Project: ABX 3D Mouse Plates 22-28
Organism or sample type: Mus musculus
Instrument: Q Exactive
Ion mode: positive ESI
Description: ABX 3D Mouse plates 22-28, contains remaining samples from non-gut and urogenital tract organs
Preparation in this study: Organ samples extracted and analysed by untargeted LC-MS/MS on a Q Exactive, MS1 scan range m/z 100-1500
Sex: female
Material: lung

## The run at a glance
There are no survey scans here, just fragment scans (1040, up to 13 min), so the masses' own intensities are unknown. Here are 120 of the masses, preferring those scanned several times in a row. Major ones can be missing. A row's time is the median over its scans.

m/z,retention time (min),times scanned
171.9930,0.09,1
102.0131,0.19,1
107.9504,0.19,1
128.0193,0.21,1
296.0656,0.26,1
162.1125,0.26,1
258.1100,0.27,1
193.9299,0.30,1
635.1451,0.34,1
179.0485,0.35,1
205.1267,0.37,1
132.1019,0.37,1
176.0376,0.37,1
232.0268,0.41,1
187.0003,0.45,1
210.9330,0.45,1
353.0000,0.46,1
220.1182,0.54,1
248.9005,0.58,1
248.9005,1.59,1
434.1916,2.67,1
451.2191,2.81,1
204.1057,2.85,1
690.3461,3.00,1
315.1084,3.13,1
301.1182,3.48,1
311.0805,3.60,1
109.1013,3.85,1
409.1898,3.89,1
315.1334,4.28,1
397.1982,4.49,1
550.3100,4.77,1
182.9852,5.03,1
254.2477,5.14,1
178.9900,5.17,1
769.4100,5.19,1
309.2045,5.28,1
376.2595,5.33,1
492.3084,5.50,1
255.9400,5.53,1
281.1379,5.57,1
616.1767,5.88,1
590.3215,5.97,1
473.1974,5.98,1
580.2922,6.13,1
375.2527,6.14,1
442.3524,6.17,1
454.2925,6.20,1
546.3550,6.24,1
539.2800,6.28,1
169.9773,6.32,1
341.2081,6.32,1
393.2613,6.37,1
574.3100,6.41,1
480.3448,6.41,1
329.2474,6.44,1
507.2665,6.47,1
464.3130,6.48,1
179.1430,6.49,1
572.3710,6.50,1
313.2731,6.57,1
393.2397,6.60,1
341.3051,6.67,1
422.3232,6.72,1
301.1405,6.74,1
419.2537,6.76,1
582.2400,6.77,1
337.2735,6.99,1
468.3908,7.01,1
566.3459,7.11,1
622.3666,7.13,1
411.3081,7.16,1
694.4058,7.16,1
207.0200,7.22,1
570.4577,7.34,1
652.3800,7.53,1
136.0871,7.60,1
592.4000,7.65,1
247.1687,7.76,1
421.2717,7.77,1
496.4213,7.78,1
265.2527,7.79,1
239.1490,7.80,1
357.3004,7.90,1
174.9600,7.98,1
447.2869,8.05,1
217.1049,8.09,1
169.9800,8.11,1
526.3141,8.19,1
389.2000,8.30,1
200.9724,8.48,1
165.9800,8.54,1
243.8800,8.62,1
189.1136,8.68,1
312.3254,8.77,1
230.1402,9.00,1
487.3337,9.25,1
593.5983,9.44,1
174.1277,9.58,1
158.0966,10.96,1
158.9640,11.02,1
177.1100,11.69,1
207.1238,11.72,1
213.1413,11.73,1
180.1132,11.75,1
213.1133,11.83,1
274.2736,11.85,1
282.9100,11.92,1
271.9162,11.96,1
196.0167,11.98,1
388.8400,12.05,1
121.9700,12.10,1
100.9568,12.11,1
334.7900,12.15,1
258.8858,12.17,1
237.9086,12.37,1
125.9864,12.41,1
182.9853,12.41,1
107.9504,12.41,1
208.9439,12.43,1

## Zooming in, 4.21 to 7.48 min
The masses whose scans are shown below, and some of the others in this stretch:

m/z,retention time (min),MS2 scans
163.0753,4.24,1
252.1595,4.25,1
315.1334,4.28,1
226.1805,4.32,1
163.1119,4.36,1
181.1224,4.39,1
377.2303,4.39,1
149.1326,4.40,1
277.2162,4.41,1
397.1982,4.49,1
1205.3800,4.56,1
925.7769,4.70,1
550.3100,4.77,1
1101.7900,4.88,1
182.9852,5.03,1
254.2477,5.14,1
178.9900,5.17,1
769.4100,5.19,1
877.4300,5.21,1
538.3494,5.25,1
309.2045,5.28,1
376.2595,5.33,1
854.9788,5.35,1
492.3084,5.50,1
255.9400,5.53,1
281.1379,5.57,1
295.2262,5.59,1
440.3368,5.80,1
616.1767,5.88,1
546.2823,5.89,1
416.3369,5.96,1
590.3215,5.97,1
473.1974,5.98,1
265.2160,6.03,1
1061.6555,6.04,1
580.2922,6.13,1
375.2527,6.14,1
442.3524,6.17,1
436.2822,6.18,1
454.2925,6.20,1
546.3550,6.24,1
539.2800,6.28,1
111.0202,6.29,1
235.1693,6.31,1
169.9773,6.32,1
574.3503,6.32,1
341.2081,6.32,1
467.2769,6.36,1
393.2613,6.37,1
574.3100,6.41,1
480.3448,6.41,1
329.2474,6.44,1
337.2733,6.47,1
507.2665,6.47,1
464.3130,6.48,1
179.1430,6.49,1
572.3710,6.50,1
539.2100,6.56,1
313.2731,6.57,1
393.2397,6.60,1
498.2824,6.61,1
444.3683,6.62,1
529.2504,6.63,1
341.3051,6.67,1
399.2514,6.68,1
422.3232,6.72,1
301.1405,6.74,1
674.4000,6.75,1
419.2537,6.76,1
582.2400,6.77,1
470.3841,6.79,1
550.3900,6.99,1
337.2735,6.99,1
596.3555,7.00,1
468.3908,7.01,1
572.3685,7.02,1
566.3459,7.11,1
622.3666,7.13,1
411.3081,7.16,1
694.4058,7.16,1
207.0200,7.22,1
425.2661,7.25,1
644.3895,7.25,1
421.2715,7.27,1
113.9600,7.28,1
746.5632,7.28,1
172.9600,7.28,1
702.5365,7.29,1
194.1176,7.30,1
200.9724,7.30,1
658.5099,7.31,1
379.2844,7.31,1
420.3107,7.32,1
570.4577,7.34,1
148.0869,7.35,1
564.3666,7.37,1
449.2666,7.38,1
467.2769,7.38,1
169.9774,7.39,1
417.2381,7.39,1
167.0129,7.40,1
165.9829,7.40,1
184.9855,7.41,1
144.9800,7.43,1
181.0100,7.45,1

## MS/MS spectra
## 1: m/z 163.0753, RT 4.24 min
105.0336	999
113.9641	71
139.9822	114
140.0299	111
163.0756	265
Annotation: Composition C10H11O2+; not identified further.
Structure candidates, most likely first:
- 5% 3-hydroxypropyl benzoate, O=C(OCCCO)c1ccccc1 as [M+H-H2O]+
- 5% Benzoylacetone, CC(=O)CC(=O)c1ccccc1 as [M+H]+
- 4% Allyl benzoate, C=CCOC(=O)c1ccccc1 as [M+H]+
- 86% not listed
Peak assignments:
- 163.0756: C10H11O2+ precursor
- 105.0336: C7H5O+

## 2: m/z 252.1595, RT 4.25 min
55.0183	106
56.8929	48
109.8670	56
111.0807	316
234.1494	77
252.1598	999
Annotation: Composition C14H22NO3+; not identified further.
Peak assignments:
- 252.1598: C14H22NO3+ precursor
- 234.1494: C14H20NO2+
- 111.0807: C7H11O+
- 55.0183: C3H3O+

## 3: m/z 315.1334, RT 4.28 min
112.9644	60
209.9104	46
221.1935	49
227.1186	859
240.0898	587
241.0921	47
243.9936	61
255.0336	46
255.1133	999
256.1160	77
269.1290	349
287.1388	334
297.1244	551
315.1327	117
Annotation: C17H19N2O4+; most likely C17H18N2O4 as [M+H]+. No structure assigned.
Peak assignments:
- 315.1327: C17H19N2O4+ precursor
- 297.1244: C17H17N2O3+
- 287.1388: C16H19N2O3+
- 269.1290: C16H17N2O2+
- 255.1133: C15H15N2O2+
- 240.0898: C14H12N2O2+•
- 227.1186: C14H15N2O+

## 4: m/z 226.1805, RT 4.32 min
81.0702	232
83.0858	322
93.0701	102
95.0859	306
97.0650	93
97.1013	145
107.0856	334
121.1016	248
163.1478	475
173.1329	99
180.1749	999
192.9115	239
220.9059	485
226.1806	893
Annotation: Composition C13H24NO2+; not identified further.
Peak assignments:
- 226.1806: C13H24NO2+ precursor
- 180.1749: C12H22N+
- 173.1329: C13H17+
- 163.1478: C12H19+
- 121.1016: C9H13+
- 107.0856: C8H11+
- 97.1013: C7H13+
- 97.0650: C6H9O+
- 95.0859: C7H11+
- 93.0701: C7H9+
- 83.0858: C6H11+
- 81.0702: C6H9+

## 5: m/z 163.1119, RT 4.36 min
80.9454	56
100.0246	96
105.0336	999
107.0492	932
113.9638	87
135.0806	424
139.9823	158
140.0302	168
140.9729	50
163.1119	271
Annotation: Composition C11H15O+; not identified further. Possibly formed in the source.
Peak assignments:
- 163.1119: C11H15O+ precursor
- 135.0806: C9H11O+
- 107.0492: C7H7O+
- 105.0336: C7H5O+

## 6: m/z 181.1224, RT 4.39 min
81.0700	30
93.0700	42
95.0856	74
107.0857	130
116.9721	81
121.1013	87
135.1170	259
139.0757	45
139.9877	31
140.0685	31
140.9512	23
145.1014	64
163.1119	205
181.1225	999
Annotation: Composition C11H17O2+; not identified further. Likely class: Benzofurans. Possibly formed in the source.
Peak assignments:
- 181.1225: C11H17O2+ precursor
- 163.1119: C11H15O+
- 145.1014: C11H13+
- 139.0757: C8H11O2+
- 135.1170: C10H15+
- 121.1013: C9H13+
- 107.0857: C8H11+
- 95.0856: C7H11+
- 93.0700: C7H9+
- 81.0700: C6H9+

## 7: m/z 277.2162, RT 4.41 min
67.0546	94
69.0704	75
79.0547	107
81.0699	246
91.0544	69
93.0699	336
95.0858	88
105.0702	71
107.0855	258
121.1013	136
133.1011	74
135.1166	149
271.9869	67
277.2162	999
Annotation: Composition C18H29O2+; not identified further. Likely class: Fatty Acyls.
Peak assignments:
- 277.2162: C18H29O2+ precursor
- 135.1166: C10H15+
- 133.1011: C10H13+
- 121.1013: C9H13+
- 107.0855: C8H11+
- 105.0702: C8H9+
- 95.0858: C7H11+
- 93.0699: C7H9+
- 91.0544: C7H7+
- 81.0699: C6H9+
- 79.0547: C6H7+
- 69.0704: C5H9+
- 67.0546: C5H7+

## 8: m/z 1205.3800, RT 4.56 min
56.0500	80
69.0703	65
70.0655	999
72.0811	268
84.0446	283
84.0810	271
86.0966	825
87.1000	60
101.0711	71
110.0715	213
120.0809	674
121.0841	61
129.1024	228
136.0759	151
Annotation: Low-mass fragments fit 136.0759 C8H10NO+, 129.1024 C6H13N2O+, 120.0809 C8H10N+, 110.0715 C5H8N3+, 101.0711 C4H9N2O+, 86.0966 C5H12N+, 84.0810 C5H10N+, 84.0446 C4H6NO+, 72.0811 C4H10N+, 70.0655 C4H8N+, 69.0703 C5H9+, 56.0500 C3H6N+. Often a marker: 136.0759 (tyrosine immonium), 120.0809 (phenylalanine immonium), 110.0715 (histidine immonium); isomers are possible. Formula: undetermined. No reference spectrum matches.

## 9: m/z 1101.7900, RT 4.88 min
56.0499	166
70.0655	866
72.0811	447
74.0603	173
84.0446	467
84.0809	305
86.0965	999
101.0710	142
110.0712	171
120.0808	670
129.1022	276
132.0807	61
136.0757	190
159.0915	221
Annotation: Low-mass fragments fit 159.0915 C10H11N2+, 136.0757 C8H10NO+, 132.0807 C9H10N+, 129.1022 C6H13N2O+, 120.0808 C8H10N+, 110.0712 C5H8N3+, 101.0710 C4H9N2O+, 86.0965 C5H12N+, 84.0809 C5H10N+, 84.0446 C4H6NO+, 74.0603 C3H8NO+, 72.0811 C4H10N+, 70.0655 C4H8N+, 56.0499 C3H6N+. Often a marker: 159.0915 (tryptophan immonium), 136.0757 (tyrosine immonium), 120.0808 (phenylalanine immonium); isomers are possible. Formula: undetermined. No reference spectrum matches.

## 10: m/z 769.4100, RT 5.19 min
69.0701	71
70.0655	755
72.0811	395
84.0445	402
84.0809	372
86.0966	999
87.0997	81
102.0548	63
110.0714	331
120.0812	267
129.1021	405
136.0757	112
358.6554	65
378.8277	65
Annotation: Low-mass fragments fit 136.0757 C8H10NO+, 129.1021 C6H13N2O+, 120.0812 C8H10N+, 110.0714 C5H8N3+, 102.0548 C4H8NO2+, 86.0966 C5H12N+, 84.0809 C5H10N+, 84.0445 C4H6NO+, 72.0811 C4H10N+, 70.0655 C4H8N+, 69.0701 C5H9+. Often a marker: 120.0812 (phenylalanine immonium), 110.0714 (histidine immonium), 86.0966 (leucine or isoleucine immonium); isomers are possible. Formula: undetermined. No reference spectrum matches.

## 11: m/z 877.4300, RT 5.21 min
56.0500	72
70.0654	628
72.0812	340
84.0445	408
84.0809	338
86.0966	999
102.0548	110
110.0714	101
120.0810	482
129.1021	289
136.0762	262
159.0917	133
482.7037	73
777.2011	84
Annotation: Low-mass fragments fit 159.0917 C10H11N2+, 136.0762 C8H10NO+, 129.1021 C6H13N2O+, 120.0810 C8H10N+, 110.0714 C5H8N3+, 102.0548 C4H8NO2+, 86.0966 C5H12N+, 84.0809 C5H10N+, 84.0445 C4H6NO+, 72.0812 C4H10N+, 70.0654 C4H8N+, 56.0500 C3H6N+. Often a marker: 136.0762 (tyrosine immonium), 120.0810 (phenylalanine immonium), 86.0966 (leucine or isoleucine immonium); isomers are possible. Formula: undetermined. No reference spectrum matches.

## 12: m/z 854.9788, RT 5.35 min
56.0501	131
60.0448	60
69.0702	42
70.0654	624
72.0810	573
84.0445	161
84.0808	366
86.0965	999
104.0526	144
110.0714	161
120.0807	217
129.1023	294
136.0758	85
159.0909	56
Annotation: Low-mass fragments fit 136.0758 C8H10NO+, 129.1023 C6H13N2O+, 120.0807 C8H10N+, 110.0714 C5H8N3+, 86.0965 C5H12N+, 84.0808 C5H10N+, 84.0445 C4H6NO+, 72.0810 C4H10N+, 70.0654 C4H8N+, 60.0448 C2H6NO+, 56.0501 C3H6N+. Often a marker: 120.0807 (phenylalanine immonium), 110.0714 (histidine immonium), 86.0965 (leucine or isoleucine immonium); isomers are possible. Formula: undetermined. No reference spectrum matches.

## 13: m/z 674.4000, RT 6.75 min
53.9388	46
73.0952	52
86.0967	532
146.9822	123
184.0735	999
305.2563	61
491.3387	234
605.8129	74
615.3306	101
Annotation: Composition C32H62NNaO10P+; not identified further. Likely class: Glycerophospholipids. Another ion of the same compound would help confirm this.
Peak assignments:
- 491.3387: C29H47O6+
- 146.9822: C2H5NaO4P+
- 86.0967: C5H12N+

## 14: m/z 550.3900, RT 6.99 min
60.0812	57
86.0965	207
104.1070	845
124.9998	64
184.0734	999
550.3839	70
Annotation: Composition C28H57NO7P+; not identified further. Likely class: Glycerophospholipids.
Peak assignments:
- 550.3839: C28H57NO7P+ precursor
- 184.0734: C5H15NO4P+
- 124.9998: C2H6O4P+
- 104.1070: C5H14NO+
- 86.0965: C5H12N+
- 60.0812: C3H10N+

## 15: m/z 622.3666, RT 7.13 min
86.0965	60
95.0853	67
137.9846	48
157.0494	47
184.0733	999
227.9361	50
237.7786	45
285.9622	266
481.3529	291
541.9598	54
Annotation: Low-mass fragments fit 95.0853 C7H11+, 86.0965 C5H12N+. Formula: undetermined. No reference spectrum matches.

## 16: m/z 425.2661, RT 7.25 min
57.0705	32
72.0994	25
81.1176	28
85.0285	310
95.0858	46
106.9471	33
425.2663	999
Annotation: Likely the lipid MG 22:6 (C25H38O4, [M+Na]+). Another ion of the same compound would help confirm this.
Peak assignments:
- 425.2663: C25H38NaO4+ precursor
- 95.0858: C7H11+
- 85.0285: C4H5O2+
- 57.0705: C4H9+

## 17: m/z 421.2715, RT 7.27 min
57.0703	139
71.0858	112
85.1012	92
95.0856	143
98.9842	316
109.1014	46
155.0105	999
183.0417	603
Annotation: Tentative composition C21H42O6P+.
Peak assignments:
- 183.0417: C5H12O5P+
- 155.0105: C3H8O5P+
- 109.1014: C8H13+
- 98.9842: H4O4P+
- 95.0856: C7H11+
- 85.1012: C6H13+
- 71.0858: C5H11+
- 57.0703: C4H9+

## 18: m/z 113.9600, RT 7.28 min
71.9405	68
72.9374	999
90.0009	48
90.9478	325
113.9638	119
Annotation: Likely inorganic or metal-containing ion.

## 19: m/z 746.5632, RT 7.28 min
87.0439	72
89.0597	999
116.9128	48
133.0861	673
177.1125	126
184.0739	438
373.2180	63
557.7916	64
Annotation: Low-mass fragments fit 133.0861 C6H13O3+, 89.0597 C4H9O2+, 87.0439 C4H7O2+. Often a marker: 133.0861 (polyethylene glycol unit), 89.0597 (polyethylene glycol unit); isomers are possible. Formula: undetermined. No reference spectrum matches.

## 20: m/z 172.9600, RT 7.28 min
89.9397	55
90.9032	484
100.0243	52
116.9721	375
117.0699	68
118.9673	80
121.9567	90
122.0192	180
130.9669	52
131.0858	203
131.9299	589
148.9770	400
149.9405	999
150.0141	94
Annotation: Likely inorganic or metal-containing ion.

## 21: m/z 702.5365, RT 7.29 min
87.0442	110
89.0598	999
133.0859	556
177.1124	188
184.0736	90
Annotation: C35H76NO12+; most likely C35H72O12 as [M+NH4]+. No structure assigned. Likely class: Organooxygen compounds.
Structure candidates for C35H72O12 [M+NH4]+, most likely first:
- 46% CCCCCCCCCCCCCOCCOCCOCCOCCOCCOCCOCCOCCOCCOCCOCCO
- 4% CC(C)CCCCCCCCCCOCCOCCOCCOCCOCCOCCOCCOCCOCCOCCOCCO
- 50% not listed
Peak assignments:
- 177.1124: C8H17O4+
- 133.0859: C6H13O3+
- 89.0598: C4H9O2+
- 87.0442: C4H7O2+

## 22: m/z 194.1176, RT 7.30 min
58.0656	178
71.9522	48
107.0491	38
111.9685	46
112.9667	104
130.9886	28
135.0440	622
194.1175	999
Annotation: C11H16NO2+; most likely C11H16NO2 as [M]+. No structure assigned.
Structure candidates for C11H16NO2 [M]+, most likely first:
- 48% (4-carboxyphenyl)methyl-trimethylazanium, C[N+](C)(C)Cc1ccc(C(=O)O)cc1
- 3% (3-carboxyphenyl)methyl-trimethylazanium, C[N+](C)(C)Cc1cccc(C(=O)O)c1
- 49% not listed
Peak assignments:
- 194.1175: C11H16NO2+ precursor
- 135.0440: C8H7O2+
- 107.0491: C7H7O+
- 58.0656: C3H8N+

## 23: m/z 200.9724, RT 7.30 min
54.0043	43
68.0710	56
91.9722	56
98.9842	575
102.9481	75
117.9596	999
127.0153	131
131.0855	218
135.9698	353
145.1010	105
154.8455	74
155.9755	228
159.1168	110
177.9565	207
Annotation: Likely inorganic or metal-containing ion.

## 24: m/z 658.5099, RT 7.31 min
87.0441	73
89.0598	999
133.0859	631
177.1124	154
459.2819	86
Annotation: C33H72NO11+; most likely C33H68O11 as [M+NH4]+. No structure assigned. Likely class: Organooxygen compounds.
Structure candidates for C33H68O11 [M+NH4]+, most likely first:
- 23% C13-Alcohol-10-ethoxylate, CCCCCCCCCCCCCOCCOCCOCCOCCOCCOCCOCCOCCOCCOCCO
- 20% CCCCCCCCCCCC(C)OCCOCCOCCOCCOCCOCCOCCOCCOCCOCCO
- 5% CC(C)CCCCCCCCCCOCCOCCOCCOCCOCCOCCOCCOCCOCCOCCO
- 52% not listed
Peak assignments:
- 459.2819: C20H43O11+
- 177.1124: C8H17O4+
- 133.0859: C6H13O3+
- 89.0598: C4H9O2+
- 87.0441: C4H7O2+

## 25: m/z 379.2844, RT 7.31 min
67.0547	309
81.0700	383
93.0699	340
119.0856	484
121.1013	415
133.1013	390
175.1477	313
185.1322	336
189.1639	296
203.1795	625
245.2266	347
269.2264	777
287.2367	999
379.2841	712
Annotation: C23H39O4+; most likely C23H38O4 as [M+H]+. No structure assigned. Likely class: Glycerolipids.
Peak assignments:
- 379.2841: C23H39O4+ precursor
- 287.2367: C20H31O+
- 269.2264: C20H29+
- 245.2266: C18H29+
- 203.1795: C15H23+
- 189.1639: C14H21+
- 185.1322: C14H17+
- 175.1477: C13H19+
- 133.1013: C10H13+
- 121.1013: C9H13+
- 119.0856: C9H11+
- 93.0699: C7H9+
- 81.0700: C6H9+
- 67.0547: C5H7+

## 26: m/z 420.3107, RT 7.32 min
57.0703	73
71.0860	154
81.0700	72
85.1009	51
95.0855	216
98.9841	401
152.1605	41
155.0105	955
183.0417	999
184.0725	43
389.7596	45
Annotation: Elutes with scan 16, and together they fit one molecule, C25H38O4, as [M+Na]+ there and [M+NH4]+ here. That would make the ion C25H42NO4+.

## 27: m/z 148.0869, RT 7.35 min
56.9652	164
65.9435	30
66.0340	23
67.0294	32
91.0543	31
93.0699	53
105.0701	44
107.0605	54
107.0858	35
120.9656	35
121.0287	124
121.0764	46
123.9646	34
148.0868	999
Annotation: Tentative composition C8H10N3+.

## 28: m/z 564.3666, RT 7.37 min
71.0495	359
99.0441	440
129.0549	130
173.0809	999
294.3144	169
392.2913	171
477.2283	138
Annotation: Tentative composition C28H55NO8P+.
Peak assignments:
- 392.2913: C20H43NO4P+
- 294.3144: C20H40N+
- 173.0809: C8H13O4+
- 129.0549: C6H9O3+
- 99.0441: C5H7O2+
- 71.0495: C4H7O+

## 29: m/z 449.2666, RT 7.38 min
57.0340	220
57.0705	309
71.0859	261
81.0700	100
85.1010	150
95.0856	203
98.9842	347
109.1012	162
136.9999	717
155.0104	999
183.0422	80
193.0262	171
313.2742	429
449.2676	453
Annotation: Low-mass fragments fit 109.1012 C8H13+, 95.0856 C7H11+, 85.1010 C6H13+, 81.0700 C6H9+, 71.0859 C5H11+, 57.0705 C4H9+, 57.0340 C3H5O+. Tentative formulas, best first: C22H42O7P+ 0.40. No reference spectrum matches.

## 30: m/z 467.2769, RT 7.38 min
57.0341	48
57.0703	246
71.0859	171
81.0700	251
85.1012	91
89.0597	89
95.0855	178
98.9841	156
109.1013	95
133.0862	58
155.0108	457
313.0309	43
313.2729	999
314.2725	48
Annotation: Tentative composition C22H44O8P+.
Peak assignments:
- 313.2729: C19H37O3+
- 155.0108: C3H8O5P+
- 133.0862: C6H13O3+
- 109.1013: C8H13+
- 98.9841: H4O4P+
- 95.0855: C7H11+
- 89.0597: C4H9O2+
- 85.1012: C6H13+
- 81.0700: C6H9+
- 71.0859: C5H11+
- 57.0703: C4H9+
- 57.0341: C3H5O+

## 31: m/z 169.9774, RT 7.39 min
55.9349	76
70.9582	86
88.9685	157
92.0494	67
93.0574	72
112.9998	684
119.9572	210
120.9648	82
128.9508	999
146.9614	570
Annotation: Likely inorganic or metal-containing ion.

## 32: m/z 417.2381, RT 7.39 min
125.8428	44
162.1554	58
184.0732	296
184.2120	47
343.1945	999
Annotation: Tentative composition C23H33N2O5+. Some main peaks are unassigned, so the spectrum may be mixed.

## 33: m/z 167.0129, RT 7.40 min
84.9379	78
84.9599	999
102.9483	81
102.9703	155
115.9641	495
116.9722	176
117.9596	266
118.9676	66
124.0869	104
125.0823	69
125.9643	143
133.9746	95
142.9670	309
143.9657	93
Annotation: Likely inorganic or metal-containing ion.

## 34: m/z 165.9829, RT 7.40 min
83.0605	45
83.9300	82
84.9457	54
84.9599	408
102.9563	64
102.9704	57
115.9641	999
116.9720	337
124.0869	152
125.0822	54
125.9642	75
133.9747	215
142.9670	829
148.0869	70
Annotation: Likely inorganic or metal-containing ion.

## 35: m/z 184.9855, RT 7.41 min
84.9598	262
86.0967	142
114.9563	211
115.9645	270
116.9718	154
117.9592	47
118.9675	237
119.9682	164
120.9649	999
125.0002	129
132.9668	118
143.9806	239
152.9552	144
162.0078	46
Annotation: Likely inorganic or metal-containing ion.

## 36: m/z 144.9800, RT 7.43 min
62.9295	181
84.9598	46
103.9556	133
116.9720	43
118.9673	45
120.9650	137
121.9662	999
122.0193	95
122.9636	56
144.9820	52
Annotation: Likely inorganic or metal-containing ion.

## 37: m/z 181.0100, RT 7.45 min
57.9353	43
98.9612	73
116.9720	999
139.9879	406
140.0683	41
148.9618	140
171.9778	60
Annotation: Likely inorganic or metal-containing ion.

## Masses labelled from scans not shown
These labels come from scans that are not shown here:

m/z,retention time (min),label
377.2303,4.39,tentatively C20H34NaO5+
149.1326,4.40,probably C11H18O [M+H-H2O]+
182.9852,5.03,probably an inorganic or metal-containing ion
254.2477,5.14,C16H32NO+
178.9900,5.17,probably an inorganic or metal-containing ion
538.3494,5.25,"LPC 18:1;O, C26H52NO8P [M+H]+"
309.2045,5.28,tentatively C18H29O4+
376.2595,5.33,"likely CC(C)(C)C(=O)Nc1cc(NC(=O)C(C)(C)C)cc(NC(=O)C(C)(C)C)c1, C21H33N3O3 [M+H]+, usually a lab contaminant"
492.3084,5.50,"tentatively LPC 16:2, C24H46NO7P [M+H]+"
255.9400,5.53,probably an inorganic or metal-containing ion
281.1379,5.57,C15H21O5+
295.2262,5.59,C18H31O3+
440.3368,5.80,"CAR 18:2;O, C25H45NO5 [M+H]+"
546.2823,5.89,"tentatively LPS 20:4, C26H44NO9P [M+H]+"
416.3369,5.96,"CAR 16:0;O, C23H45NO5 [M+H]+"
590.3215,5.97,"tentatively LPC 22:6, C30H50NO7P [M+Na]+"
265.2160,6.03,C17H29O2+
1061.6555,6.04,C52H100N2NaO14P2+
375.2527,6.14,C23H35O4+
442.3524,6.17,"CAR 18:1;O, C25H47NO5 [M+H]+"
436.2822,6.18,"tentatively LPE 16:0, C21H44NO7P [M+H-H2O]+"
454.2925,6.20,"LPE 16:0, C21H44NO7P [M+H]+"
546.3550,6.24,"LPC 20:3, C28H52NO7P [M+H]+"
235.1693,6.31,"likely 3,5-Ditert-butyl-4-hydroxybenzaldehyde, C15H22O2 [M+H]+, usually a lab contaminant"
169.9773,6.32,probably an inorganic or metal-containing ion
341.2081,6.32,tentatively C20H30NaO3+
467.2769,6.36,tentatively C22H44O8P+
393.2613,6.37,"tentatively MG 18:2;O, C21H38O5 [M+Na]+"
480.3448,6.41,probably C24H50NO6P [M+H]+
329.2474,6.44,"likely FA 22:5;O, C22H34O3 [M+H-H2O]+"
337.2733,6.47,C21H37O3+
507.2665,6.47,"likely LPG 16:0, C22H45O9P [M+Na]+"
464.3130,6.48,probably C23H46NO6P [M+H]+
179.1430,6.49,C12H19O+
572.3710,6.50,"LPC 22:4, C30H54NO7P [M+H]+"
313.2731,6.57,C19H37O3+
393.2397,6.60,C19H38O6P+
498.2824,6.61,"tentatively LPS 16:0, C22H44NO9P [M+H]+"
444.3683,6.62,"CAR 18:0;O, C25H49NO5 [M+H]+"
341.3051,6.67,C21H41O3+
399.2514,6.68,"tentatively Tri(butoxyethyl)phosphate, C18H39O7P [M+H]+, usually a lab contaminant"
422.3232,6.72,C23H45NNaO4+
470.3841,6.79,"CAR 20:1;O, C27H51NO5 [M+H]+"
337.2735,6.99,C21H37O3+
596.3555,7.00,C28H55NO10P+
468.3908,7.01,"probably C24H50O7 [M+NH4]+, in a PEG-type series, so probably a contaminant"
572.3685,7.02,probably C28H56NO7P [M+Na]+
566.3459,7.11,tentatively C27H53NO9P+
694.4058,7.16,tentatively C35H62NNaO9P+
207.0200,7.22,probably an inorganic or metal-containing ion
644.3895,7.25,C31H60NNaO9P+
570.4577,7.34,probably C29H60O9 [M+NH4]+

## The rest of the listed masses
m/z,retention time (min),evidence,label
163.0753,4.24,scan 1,C10H11O2+
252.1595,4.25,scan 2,C14H22NO3+
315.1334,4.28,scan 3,probably C17H18N2O4 [M+H]+
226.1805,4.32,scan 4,C13H24NO2+
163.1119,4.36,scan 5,C11H15O+
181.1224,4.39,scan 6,C11H17O2+
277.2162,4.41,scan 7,C18H29O2+
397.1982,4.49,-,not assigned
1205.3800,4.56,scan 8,not assigned
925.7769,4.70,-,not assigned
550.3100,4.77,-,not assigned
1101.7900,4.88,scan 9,not assigned
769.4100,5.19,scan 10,not assigned
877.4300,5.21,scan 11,not assigned
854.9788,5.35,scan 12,not assigned
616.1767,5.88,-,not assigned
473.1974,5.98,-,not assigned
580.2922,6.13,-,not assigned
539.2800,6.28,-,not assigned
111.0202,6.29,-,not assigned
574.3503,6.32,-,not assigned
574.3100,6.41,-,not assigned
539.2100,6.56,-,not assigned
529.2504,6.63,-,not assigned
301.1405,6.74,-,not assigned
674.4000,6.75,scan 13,probably C32H62NNaO10P+
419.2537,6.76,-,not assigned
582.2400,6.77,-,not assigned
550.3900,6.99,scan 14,C28H57NO7P+
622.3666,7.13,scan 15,not assigned
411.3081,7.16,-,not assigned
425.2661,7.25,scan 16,"likely MG 22:6, C25H38O4 [M+Na]+"
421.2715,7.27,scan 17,tentatively C21H42O6P+
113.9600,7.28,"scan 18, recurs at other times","probably an inorganic or metal-containing ion (perhaps background, or a peak's tail)"
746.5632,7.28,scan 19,not assigned
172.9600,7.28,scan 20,probably an inorganic or metal-containing ion
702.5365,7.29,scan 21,probably C35H72O12 [M+NH4]+
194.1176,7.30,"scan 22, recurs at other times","probably C11H16NO2 [M]+ (perhaps background, or a peak's tail)"
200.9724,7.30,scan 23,probably an inorganic or metal-containing ion
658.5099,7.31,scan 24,probably C33H68O11 [M+NH4]+
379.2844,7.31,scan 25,probably C23H38O4 [M+H]+
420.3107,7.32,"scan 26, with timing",probably [M+NH4]+ of the molecule that gives 425.2661 (likely MG 22:6)
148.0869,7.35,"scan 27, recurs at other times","tentatively C8H10N3+ (perhaps background, or a peak's tail)"
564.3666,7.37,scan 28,tentatively C28H55NO8P+
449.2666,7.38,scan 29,not assigned
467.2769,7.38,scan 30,tentatively C22H44O8P+
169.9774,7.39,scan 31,probably an inorganic or metal-containing ion
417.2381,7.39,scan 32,tentatively C23H33N2O5+ (the spectrum may be mixed)
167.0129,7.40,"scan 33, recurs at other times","probably an inorganic or metal-containing ion (perhaps background, or a peak's tail)"
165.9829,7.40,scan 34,probably an inorganic or metal-containing ion
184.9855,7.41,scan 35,probably an inorganic or metal-containing ion
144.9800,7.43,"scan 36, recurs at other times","probably an inorganic or metal-containing ion (perhaps background, or a peak's tail)"
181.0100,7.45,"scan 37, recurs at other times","probably an inorganic or metal-containing ion (perhaps background, or a peak's tail)"

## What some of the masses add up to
- At 7.25 min, 2 masses probably come from one molecule, likely MG 22:6 (C25H38O4): 425.2661 [M+Na]+ and 420.3107 [M+NH4]+.